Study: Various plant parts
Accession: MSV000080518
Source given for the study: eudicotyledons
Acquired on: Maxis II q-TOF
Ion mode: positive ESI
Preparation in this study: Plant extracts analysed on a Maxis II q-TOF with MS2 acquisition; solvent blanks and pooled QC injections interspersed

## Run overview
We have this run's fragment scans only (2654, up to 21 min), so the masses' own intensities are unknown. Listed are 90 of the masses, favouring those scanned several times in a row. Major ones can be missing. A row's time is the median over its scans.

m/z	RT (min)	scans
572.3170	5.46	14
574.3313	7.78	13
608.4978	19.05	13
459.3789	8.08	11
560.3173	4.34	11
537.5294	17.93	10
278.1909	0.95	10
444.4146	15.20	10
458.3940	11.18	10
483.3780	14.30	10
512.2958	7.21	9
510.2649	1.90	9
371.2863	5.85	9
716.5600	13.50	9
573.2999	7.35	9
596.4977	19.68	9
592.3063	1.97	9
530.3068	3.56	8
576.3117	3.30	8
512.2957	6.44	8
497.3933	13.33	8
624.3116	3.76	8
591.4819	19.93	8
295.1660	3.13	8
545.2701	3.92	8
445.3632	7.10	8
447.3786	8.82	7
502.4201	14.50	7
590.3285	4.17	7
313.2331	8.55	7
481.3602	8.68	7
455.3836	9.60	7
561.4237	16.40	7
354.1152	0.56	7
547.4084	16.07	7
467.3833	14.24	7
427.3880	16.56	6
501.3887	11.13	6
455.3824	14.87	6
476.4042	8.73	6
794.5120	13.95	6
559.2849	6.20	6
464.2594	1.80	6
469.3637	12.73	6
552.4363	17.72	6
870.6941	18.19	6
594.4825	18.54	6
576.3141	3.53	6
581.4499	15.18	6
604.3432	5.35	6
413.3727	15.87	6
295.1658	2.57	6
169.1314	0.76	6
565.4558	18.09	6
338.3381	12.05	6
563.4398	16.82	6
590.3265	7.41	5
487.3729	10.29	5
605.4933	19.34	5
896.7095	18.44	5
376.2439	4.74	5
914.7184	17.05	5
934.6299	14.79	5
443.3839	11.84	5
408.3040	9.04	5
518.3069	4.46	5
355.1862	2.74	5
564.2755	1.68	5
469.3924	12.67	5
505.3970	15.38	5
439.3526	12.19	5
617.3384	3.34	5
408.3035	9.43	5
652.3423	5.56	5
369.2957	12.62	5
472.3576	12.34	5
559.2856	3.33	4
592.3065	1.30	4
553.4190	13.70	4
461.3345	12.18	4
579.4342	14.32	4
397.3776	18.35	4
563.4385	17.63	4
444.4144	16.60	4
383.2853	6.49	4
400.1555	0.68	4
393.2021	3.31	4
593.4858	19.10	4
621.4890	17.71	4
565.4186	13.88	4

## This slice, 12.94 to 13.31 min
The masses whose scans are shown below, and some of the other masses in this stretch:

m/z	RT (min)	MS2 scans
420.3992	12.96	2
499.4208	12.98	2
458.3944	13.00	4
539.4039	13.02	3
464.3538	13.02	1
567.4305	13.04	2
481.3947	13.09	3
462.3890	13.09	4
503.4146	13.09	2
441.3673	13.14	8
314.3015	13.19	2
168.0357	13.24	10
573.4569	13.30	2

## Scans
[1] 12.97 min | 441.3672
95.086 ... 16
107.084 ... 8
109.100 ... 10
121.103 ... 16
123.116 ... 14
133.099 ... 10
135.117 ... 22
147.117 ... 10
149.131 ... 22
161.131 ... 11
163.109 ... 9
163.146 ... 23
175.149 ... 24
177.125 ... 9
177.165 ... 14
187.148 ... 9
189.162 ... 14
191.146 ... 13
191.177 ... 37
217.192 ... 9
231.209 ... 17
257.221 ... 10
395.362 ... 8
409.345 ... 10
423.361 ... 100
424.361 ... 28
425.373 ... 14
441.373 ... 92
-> The ion is C30H49O2+. This scan alone may not settle the call. Confidence 0.98.

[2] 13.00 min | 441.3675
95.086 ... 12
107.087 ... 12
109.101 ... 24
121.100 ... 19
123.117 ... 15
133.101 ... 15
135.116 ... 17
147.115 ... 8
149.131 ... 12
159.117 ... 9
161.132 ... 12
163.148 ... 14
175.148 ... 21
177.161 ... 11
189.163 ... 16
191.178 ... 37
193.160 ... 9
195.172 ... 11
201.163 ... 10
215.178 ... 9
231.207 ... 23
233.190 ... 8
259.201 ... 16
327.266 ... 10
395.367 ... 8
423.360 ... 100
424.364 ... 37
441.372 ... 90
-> The ion is C30H49O2+. This scan alone may not settle the call. Confidence 0.97.

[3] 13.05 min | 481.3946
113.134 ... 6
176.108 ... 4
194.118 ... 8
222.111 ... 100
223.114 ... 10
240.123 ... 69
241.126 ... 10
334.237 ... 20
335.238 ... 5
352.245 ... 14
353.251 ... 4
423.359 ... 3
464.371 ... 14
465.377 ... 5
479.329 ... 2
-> Mass differences fit NH3 to 464.371. Best ion formula, uncertain: C28H53N2O4+. This scan alone may not settle the call. Confidence 0.75.

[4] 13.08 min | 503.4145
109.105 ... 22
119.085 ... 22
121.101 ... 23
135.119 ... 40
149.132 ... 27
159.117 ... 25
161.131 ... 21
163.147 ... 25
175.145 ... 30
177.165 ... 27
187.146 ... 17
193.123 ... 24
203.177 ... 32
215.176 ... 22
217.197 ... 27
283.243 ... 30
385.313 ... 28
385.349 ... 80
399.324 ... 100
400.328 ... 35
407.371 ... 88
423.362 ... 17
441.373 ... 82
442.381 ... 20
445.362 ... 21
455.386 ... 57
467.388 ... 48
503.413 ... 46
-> Best ion formula, uncertain: C31H55N2O3+. Another ion of the same compound would help confirm this. Confidence 0.64.

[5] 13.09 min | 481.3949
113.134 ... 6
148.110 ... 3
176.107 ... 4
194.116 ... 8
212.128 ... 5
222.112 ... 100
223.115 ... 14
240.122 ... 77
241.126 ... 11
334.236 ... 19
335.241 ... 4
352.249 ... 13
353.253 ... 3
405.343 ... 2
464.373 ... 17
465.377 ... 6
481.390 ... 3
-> Likely formula C28H49NO4 ([M+NH4]+, ion C28H53N2O4+). This scan alone may not settle the call. Confidence 0.75.

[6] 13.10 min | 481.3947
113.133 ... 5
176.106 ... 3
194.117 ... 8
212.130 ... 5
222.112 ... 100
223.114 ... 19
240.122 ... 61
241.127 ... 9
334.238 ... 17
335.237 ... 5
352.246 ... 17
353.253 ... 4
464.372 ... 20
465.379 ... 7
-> Likely formula C28H49NO4 ([M+NH4]+, ion C28H53N2O4+). This scan alone may not settle the call. Confidence 0.77.

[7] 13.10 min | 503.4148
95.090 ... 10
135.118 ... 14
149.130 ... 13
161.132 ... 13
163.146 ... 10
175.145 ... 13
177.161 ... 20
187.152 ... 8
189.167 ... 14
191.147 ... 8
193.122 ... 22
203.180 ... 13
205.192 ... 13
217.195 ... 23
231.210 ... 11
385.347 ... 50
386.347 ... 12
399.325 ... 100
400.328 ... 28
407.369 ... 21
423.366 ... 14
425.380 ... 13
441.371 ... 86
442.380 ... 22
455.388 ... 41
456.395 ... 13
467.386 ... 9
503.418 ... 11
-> Best ion formula, uncertain: C31H55N2O3+. Another ion of the same compound would help confirm this. Confidence 0.77.

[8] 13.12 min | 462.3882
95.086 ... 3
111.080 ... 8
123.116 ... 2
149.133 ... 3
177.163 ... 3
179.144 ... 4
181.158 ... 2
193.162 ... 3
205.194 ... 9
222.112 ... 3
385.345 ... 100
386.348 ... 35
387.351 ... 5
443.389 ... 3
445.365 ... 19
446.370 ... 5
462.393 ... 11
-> Likely formula C29H48O3 ([M+NH4]+, ion C29H52NO3+). This scan alone may not settle the call. Confidence 0.90.

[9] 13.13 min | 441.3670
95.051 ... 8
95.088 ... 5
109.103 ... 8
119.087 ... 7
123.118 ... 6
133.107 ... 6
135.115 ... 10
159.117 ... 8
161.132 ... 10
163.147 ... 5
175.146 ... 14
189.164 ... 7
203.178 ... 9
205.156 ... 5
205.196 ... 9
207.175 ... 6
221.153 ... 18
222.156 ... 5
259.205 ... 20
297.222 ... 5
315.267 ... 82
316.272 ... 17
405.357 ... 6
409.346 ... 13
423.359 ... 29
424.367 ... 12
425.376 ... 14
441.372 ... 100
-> Mass differences fit H2O to 423.359. The ion is C30H49O2+. This scan alone may not settle the call. Confidence 0.92.

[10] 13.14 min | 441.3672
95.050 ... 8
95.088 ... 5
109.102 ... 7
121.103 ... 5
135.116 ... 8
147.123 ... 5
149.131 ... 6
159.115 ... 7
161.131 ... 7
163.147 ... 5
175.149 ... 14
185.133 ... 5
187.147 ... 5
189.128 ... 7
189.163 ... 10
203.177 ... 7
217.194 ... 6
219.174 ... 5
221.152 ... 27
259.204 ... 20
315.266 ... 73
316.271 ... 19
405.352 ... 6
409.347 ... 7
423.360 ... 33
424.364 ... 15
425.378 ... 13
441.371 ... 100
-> Best ion formula, uncertain: C30H49O2+. This scan alone may not settle the call. Confidence 0.70.

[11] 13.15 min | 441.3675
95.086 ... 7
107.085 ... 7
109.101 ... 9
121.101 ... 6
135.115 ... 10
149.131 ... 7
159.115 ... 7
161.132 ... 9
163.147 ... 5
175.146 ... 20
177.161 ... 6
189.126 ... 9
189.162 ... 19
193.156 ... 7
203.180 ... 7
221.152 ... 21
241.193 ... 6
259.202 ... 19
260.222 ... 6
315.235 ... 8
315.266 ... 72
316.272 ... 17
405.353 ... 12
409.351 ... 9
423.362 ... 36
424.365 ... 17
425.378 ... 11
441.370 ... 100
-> Likely formula C30H48O2 ([M+H]+, ion C30H49O2+). This scan alone may not settle the call. Confidence 0.73.

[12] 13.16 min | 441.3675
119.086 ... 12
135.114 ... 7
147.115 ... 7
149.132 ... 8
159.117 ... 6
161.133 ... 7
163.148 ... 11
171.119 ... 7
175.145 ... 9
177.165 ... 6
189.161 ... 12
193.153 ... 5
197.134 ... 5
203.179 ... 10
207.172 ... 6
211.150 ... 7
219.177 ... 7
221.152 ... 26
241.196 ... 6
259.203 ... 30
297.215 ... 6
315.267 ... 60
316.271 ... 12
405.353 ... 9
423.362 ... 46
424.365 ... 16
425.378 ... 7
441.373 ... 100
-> Likely formula C30H48O2 ([M+H]+, ion C30H49O2+). This scan alone may not settle the call. Confidence 0.79.

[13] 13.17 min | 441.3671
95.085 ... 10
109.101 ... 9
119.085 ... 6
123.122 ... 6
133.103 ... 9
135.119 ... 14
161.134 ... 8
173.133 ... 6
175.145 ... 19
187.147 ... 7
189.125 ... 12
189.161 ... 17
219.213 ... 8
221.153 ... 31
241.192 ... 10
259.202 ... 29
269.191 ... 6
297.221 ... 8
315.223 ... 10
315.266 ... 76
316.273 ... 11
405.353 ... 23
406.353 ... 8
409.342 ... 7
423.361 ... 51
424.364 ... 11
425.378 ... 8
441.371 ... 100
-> Likely formula C30H48O2 ([M+H]+, ion C30H49O2+). This scan alone may not settle the call. Confidence 0.83.

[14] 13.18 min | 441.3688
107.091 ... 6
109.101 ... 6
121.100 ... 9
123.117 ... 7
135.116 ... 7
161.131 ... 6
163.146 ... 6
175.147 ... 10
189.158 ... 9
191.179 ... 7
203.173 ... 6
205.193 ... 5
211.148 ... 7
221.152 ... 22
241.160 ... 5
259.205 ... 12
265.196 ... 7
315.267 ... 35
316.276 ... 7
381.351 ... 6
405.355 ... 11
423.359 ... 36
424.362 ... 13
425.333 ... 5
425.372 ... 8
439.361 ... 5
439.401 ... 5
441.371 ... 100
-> Mass differences fit H2O to 423.359. Likely formula C30H48O2 ([M+H]+, ion C30H49O2+). This scan alone may not settle the call. Confidence 0.82.

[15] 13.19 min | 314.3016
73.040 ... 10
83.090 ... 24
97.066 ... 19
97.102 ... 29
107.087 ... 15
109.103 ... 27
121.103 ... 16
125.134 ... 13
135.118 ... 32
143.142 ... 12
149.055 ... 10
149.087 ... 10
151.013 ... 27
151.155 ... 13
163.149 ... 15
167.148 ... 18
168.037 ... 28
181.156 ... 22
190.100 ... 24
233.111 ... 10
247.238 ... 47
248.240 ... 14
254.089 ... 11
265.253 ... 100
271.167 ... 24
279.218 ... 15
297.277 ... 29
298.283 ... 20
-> Mass differences fit NH3 to 297.277. Tentatively the lipid FA 18:1 methyl ester (C19H36O2, [M+NH4]+). This scan alone may not settle the call. Confidence 0.55.

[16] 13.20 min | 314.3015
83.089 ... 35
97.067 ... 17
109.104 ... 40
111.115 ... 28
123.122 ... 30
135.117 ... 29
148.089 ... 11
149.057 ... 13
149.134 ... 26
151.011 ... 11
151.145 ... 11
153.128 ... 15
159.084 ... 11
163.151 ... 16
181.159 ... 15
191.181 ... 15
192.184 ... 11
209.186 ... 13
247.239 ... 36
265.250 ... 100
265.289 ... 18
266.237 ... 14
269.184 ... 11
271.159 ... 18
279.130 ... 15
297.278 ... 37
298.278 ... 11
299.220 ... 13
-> The ion is C19H40NO2+. This scan alone may not settle the call.

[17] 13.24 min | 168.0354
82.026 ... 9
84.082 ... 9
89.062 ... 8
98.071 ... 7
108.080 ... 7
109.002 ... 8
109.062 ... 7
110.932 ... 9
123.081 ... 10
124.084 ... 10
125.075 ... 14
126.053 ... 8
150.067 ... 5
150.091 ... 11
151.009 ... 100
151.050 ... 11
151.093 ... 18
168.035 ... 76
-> Mass differences fit NH3 to 151.009.

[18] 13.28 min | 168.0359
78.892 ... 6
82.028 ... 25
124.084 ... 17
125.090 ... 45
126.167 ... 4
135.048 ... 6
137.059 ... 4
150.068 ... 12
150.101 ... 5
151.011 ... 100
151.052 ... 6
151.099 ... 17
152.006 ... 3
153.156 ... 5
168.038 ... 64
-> Assigned ions: 151.011 C4H4N2NaO3+, 82.028 C4H4NO+. Best ion formula, uncertain: C4H7N3NaO3+. Confidence 0.63.
Possible structures for C4H7N3O3 [M+Na]+ (probability):
- N-(carbamoylcarbamoyl)acetamide, CC(=O)NC(=O)NC(N)=O: 50%
- not listed: 50%

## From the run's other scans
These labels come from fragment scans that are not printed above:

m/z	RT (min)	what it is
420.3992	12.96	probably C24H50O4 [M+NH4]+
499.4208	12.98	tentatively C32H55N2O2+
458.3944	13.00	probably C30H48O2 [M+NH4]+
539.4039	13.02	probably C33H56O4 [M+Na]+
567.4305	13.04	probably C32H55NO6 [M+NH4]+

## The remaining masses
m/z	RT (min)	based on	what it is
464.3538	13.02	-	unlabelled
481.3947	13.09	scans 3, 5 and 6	probably C28H49NO4 [M+NH4]+
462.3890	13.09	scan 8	probably C29H48O3 [M+NH4]+
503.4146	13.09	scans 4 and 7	tentatively C31H55N2O3+
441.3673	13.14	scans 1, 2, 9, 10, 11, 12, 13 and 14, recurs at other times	probably C30H48O2 [M+H]+ (perhaps background, or a peak's tail)
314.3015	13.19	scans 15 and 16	tentatively FA 18:1 methyl ester, C19H36O2 [M+NH4]+
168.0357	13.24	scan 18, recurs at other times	tentatively C4H7N3NaO3+ (perhaps background, or a peak's tail)
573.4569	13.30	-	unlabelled